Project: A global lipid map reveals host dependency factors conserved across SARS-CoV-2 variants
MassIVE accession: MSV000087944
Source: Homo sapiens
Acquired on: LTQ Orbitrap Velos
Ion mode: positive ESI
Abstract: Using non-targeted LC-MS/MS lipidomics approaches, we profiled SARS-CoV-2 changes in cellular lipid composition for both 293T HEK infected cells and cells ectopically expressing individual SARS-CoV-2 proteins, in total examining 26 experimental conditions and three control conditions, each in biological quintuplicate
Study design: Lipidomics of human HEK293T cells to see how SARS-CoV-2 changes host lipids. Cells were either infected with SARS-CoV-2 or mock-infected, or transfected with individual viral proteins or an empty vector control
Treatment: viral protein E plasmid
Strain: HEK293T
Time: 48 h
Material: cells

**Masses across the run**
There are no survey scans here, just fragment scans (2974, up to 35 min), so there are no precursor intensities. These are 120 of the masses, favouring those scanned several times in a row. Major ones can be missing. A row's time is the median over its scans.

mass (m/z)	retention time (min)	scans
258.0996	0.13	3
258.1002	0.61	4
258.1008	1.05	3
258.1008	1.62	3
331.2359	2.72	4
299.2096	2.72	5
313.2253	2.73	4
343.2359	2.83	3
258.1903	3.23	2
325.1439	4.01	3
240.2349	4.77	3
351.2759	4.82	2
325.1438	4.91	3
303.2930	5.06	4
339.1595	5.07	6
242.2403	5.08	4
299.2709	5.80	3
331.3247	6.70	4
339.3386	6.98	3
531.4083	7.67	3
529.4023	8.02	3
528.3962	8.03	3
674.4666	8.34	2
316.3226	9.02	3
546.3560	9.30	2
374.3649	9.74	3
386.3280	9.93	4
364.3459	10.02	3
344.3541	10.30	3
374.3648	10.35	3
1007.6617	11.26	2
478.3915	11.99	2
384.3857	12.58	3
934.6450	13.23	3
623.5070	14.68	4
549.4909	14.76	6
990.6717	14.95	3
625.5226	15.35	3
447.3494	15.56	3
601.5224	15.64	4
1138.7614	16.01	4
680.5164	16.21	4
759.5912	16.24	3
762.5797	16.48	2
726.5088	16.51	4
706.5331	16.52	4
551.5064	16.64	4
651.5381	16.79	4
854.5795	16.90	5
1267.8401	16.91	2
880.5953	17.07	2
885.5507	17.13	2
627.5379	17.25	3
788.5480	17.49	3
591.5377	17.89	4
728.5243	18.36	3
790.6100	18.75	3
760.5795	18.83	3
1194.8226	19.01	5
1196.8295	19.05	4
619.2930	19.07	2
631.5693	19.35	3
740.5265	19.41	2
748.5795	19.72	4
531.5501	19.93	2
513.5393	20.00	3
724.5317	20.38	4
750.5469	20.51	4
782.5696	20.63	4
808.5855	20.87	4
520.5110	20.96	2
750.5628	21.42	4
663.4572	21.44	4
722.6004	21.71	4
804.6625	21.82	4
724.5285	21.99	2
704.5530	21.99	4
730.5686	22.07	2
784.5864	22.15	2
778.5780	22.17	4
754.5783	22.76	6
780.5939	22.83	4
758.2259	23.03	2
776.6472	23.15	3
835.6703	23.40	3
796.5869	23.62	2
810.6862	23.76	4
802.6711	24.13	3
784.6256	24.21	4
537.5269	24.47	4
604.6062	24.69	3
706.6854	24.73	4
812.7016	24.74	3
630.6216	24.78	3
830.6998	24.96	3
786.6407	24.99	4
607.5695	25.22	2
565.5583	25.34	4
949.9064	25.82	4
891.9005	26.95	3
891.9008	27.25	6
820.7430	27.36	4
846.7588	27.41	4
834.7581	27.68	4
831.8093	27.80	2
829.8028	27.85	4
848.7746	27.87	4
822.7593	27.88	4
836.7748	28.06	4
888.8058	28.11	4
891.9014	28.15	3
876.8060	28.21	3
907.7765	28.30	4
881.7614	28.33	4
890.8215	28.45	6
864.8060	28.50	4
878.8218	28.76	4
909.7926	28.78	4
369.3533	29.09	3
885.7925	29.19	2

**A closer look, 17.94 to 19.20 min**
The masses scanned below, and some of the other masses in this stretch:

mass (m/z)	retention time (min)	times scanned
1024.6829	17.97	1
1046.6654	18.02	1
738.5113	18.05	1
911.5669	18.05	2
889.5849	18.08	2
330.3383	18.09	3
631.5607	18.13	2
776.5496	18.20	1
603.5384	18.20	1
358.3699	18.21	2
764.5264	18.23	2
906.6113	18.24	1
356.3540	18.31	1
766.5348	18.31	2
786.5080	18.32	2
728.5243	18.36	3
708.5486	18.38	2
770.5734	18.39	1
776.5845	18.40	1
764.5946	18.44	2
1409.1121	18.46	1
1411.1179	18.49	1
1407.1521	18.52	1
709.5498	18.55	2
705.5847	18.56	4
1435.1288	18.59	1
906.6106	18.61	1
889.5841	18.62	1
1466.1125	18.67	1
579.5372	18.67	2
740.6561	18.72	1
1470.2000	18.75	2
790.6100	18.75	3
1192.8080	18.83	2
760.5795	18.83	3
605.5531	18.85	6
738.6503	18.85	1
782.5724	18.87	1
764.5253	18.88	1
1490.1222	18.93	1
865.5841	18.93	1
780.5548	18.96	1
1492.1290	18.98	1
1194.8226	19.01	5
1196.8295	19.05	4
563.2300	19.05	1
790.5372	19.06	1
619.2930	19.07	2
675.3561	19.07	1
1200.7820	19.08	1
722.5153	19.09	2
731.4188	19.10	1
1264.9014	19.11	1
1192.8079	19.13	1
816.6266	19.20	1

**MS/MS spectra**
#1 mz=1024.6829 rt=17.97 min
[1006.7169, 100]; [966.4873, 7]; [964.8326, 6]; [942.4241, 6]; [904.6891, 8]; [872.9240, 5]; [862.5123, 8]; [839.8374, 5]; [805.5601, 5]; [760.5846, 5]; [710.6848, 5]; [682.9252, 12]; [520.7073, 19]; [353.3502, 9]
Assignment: Best ion formula, uncertain: C52H98NO18+. This scan alone may not settle the call. Much of the strong signal is not assigned to this ion.

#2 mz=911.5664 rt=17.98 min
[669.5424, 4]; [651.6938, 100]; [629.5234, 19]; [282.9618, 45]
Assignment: Best ion formula, uncertain: C47H85NaO13P+. Much of the strong signal is not assigned to this ion.

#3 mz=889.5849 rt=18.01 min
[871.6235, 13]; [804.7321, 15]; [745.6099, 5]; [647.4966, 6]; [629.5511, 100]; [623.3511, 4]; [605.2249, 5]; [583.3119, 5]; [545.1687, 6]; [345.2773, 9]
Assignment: Best ion formula, uncertain: C47H86O13P+.

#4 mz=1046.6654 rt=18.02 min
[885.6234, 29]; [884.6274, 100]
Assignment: Best ion formula, uncertain: C52H97NNaO18+. This ion alone may not settle the call.
Peak formulas, by exact mass:
  885.6234 = C48H87NO13+•

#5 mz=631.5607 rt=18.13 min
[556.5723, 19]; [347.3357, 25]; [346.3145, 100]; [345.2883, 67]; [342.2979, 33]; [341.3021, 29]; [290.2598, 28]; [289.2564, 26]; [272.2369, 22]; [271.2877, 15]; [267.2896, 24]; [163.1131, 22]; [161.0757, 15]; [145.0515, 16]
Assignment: Low-mass fragments fit 163.1131 C11H15O+, 145.0515 C7H5N4+.

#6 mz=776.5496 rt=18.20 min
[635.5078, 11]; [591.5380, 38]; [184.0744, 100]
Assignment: PS 35:1, C41H78NO10P, [M+H]+; phosphatidylserine by its class-specific fragments.
Peak formulas, by exact mass:
  591.5380 = C38H71O4+
  635.5078 = C38H70NO4P+•

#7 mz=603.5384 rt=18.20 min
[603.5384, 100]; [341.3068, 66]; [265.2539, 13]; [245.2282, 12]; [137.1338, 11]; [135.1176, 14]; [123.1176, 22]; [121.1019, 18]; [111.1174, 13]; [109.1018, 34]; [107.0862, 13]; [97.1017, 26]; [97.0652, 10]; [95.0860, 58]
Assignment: Likely formula C39H72O5 ([M+H-H2O]+, ion C39H71O4+).
Peak formulas, by exact mass:
  95.0860 = C7H11+
  97.0652 = C6H9O+
  97.1017 = C7H13+
  107.0862 = C8H11+
  109.1018 = C8H13+
  111.1174 = C8H15+
  121.1019 = C9H13+
  123.1176 = C9H15+
  135.1176 = C10H15+
  137.1338 = C10H17+
  245.2282 = C18H29+
  265.2539 = C18H33O+
  341.3068 = C21H41O3+
  603.5384 = C39H71O4+ precursor

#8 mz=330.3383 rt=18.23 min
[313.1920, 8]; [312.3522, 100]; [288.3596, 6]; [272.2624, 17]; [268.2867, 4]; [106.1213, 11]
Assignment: Best ion formula, uncertain: C20H44NO2+. Much of the strong signal is not assigned to this ion.

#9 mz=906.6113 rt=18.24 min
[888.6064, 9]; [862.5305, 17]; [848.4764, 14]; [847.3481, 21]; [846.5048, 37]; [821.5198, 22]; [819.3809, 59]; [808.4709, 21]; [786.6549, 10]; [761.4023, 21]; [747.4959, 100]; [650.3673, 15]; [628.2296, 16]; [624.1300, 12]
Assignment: Best ion formula, uncertain: C47H89NO13P+. This scan alone may not settle the call. Much of the strong signal is not assigned to this ion.

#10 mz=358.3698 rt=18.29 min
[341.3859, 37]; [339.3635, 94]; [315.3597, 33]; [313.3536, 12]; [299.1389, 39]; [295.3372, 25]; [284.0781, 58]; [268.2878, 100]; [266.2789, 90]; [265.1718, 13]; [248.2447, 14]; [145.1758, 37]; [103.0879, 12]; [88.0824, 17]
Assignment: Best ion formula, uncertain: C22H48NO2+.

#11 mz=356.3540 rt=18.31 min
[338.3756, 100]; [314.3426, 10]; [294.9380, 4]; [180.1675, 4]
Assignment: The ion is C22H46NO2+. Much of the strong signal is not assigned to this ion.

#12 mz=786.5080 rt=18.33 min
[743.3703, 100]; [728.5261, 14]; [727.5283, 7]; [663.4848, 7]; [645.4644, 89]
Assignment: Best ion formula, uncertain: C43H74NNaO8P+. This scan alone may not settle the call.

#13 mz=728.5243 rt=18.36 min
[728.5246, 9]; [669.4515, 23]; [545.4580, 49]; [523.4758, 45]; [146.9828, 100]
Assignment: Likely formula C38H76NO8P ([M+Na]+, ion C38H76NNaO8P+). Class: Glycerophospholipids.
Peak formulas, by exact mass:
  146.9828 = C2H5NaO4P+
  523.4758 = C33H63O4+
  669.4515 = C35H67NaO8P+ loss of C3H9N
  728.5246 = C38H76NNaO8P+ precursor

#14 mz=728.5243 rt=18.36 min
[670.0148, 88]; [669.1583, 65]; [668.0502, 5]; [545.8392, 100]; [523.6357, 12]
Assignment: The ion is C38H76NNaO8P+. This scan alone may not settle the call. Much of the strong signal is not assigned to this ion.

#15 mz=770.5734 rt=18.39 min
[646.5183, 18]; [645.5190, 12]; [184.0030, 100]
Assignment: Best ion formula, uncertain: C43H81NO8P+.

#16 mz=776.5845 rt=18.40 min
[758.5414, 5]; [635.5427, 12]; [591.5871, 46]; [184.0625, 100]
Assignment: Best ion formula, uncertain: C42H83NO9P+. This scan alone may not settle the call.
Peak formulas, by exact mass:
  184.0625 = C8H10NO4+
  635.5427 = C36H76O6P+

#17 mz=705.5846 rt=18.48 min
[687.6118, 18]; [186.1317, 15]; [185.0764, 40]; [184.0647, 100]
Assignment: Best ion formula, uncertain: C47H77O4+. This scan alone may not settle the call. Much of the strong signal is not assigned to this ion.

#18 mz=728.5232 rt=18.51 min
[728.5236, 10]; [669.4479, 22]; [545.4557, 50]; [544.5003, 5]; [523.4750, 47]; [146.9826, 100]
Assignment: Likely formula C38H76NO8P ([M+Na]+, ion C38H76NNaO8P+). Class: Glycerophospholipids.
Peak formulas, by exact mass:
  146.9826 = C2H5NaO4P+
  523.4750 = C33H63O4+
  545.4557 = C33H62NaO4+
  728.5236 = C38H76NNaO8P+ precursor

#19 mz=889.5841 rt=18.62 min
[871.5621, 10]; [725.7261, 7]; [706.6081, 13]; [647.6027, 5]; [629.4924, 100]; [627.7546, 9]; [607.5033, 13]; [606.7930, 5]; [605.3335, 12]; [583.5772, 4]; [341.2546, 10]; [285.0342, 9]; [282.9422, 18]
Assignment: A weak lead: PI 38:3, C47H85O13P, [M+H]+. This scan alone may not settle the call.
Peak formulas, by exact mass:
  605.3335 = C26H54O13P+
  629.4924 = C36H70O6P+
  647.6027 = C42H79O4+
  706.6081 = C44H83O4P+•

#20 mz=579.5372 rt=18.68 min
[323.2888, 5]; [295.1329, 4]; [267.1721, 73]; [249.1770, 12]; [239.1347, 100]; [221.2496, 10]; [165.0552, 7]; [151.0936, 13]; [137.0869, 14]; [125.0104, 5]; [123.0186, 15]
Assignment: The ion is C37H71O4+. This scan alone may not settle the call. Much of the strong signal is not assigned to this ion.

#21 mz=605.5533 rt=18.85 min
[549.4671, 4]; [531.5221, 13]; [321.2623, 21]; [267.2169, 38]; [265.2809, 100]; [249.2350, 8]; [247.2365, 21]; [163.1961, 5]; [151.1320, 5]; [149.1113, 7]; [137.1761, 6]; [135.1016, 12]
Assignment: Best ion formula, uncertain: C39H73O4+. This scan alone may not settle the call. Much of the strong signal is not assigned to this ion.

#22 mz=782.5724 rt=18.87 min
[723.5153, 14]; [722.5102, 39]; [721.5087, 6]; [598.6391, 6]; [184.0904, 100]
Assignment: Likely the lipid PC 36:4 (C44H80NO8P, [M+H]+). This scan alone may not settle the call.

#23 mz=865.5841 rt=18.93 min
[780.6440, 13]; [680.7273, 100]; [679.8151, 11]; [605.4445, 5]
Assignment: Best ion formula, uncertain: C45H86O13P+. This ion alone may not settle the call. Much of the strong signal is not assigned to this ion.

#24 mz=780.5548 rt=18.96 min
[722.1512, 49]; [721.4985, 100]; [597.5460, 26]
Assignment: The ion is C42H80NNaO8P+. This scan alone may not settle the call.

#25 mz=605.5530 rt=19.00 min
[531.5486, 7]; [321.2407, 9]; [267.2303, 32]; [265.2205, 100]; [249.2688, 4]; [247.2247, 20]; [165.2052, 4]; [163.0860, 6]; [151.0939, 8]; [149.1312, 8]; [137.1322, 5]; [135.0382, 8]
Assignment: Best ion formula, uncertain: C39H73O4+. Much of the strong signal is not assigned to this ion.

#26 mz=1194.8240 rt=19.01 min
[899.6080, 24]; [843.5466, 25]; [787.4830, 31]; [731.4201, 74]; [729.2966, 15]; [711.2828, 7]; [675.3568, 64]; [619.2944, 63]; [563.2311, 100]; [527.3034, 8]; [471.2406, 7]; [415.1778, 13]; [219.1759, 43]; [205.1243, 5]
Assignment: Best ion formula, uncertain: C73H112NO12+.
Peak formulas, by exact mass:
  205.1243 = C13H17O2+
  219.1759 = C15H23O+
  415.1778 = C23H27O7+
  471.2406 = C27H35O7+
  675.3568 = C40H51O9+
  729.2966 = C41H45O12+
  731.4201 = C44H59O9+
  787.4830 = C48H67O9+
  843.5466 = C52H75O9+
  899.6080 = C56H83O9+

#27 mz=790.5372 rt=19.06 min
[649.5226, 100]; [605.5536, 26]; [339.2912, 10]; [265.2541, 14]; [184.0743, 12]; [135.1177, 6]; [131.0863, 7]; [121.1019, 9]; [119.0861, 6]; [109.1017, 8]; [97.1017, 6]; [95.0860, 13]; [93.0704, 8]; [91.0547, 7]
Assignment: Low-mass fragments fit 135.1177 C10H15+, 131.0863 C10H11+, 121.1019 C9H13+, 119.0861 C9H11+, 109.1017 C8H13+, 97.1017 C7H13+, 95.0860 C7H11+, 93.0704 C7H9+, 91.0547 C7H7+.

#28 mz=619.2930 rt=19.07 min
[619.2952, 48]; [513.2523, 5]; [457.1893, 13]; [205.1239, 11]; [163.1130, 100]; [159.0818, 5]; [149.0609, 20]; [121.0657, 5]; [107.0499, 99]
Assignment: Formula candidates: C36H43O9+ 0.71. Top candidate: [M+H]+ of C36H42O9. If C36H43O9+: fragments: 513.2523 C29H37O8+, 457.1893 C25H29O8+, 205.1239 C13H17O2+, 163.1130 C11H15O+, 159.0818 C11H11O+, 149.0609 C9H9O2+, 121.0657 C8H9O+, 107.0499 C7H7O+.

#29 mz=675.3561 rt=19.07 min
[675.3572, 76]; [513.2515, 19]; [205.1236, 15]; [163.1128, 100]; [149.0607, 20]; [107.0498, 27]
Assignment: Formula candidates: C40H51O9+ 0.75. Top candidate: [M+H]+ of C40H50O9. If C40H51O9+: fragment formulas: 513.2515 C29H37O8+, 205.1236 C13H17O2+, 163.1128 C11H15O+, 149.0607 C9H9O2+, 107.0498 C7H7O+.

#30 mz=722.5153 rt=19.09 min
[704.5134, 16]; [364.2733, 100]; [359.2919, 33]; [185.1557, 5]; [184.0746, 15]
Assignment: Best ion formula, uncertain: C41H73NO7P+. This scan alone may not settle the call.

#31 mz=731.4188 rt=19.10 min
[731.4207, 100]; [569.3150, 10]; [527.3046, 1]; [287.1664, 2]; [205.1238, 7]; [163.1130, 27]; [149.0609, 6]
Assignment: Formula candidates: C44H59O9+ 0.79. Top candidate: [M+H]+ of C44H58O9. If C44H59O9+: fragment formulas: 569.3150 C33H45O8+, 527.3046 C31H43O7+, 287.1664 C18H23O3+, 205.1238 C13H17O2+, 163.1130 C11H15O+, 149.0609 C9H9O2+.

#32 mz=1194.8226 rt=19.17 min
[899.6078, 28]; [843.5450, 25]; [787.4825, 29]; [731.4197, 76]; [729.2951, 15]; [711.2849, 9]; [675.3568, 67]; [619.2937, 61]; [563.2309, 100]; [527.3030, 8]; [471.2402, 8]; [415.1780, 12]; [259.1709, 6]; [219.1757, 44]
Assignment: Best ion formula, uncertain: C73H112NO12+.
Peak formulas, by exact mass:
  219.1757 = C15H23O+
  259.1709 = C17H23O2+
  415.1780 = C23H27O7+
  471.2402 = C27H35O7+
  675.3568 = C40H51O9+
  729.2951 = C41H45O12+
  731.4197 = C44H59O9+
  787.4825 = C48H67O9+
  843.5450 = C52H75O9+
  899.6078 = C56H83O9+

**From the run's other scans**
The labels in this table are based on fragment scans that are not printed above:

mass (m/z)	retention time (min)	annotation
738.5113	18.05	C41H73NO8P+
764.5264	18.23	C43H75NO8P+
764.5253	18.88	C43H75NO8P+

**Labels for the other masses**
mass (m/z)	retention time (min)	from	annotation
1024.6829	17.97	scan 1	tentatively C52H98NO18+ (the spectrum may be mixed)
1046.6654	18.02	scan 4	tentatively C52H97NNaO18+
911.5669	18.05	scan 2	tentatively C47H85NaO13P+ (the spectrum may be mixed)
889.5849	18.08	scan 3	tentatively C47H86O13P+
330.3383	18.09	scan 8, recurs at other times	tentatively C20H44NO2+ (the spectrum may be mixed) (perhaps background, or a peak's tail)
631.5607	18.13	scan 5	unassigned
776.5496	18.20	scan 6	PS 35:1, C41H78NO10P [M+H]+
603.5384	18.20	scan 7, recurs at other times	probably C39H72O5 [M+H-H2O]+ (perhaps background, or a peak's tail)
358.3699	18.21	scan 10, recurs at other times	tentatively C22H48NO2+ (perhaps background, or a peak's tail)
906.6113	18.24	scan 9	tentatively C47H89NO13P+ (the spectrum may be mixed)
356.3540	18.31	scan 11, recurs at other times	probably C22H46NO2+ (the spectrum may be mixed) (perhaps background, or a peak's tail)
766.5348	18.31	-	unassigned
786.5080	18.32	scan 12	tentatively C43H74NNaO8P+
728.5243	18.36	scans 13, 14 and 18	probably C38H76NO8P [M+Na]+
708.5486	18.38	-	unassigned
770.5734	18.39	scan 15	tentatively C43H81NO8P+
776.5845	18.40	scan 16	tentatively C42H83NO9P+
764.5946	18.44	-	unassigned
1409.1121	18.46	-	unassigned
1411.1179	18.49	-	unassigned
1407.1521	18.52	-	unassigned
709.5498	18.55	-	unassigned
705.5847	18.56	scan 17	tentatively C47H77O4+ (the spectrum may be mixed)
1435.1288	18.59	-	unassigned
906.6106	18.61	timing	probably [M+NH4]+ of the molecule that gives 889.5841 (tentatively PI 38:3)
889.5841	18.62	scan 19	tentatively PI 38:3, C47H85O13P [M+H]+
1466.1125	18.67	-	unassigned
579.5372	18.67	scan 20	probably C37H71O4+ (the spectrum may be mixed)
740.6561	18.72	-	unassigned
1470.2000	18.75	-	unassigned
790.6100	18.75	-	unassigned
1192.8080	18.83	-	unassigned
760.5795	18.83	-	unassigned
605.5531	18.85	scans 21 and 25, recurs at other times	tentatively C39H73O4+ (the spectrum may be mixed) (perhaps background, or a peak's tail)
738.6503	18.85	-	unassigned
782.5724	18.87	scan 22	likely PC 36:4, C44H80NO8P [M+H]+
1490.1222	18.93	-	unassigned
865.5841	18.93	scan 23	tentatively C45H86O13P+ (the spectrum may be mixed)
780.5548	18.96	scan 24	probably C42H80NNaO8P+
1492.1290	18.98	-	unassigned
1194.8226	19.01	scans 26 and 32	tentatively C73H112NO12+
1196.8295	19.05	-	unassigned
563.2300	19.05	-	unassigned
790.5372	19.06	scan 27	unassigned
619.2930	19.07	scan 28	unassigned
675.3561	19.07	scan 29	unassigned
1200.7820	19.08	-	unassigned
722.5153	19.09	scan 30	tentatively C41H73NO7P+
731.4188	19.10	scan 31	unassigned
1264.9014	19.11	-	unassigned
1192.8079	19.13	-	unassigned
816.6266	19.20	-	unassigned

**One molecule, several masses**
- At 18.62 min, 2 masses probably come from one molecule, tentatively PI 38:3 (C47H85O13P): 889.5841 [M+H]+ and 906.6106 [M+NH4]+.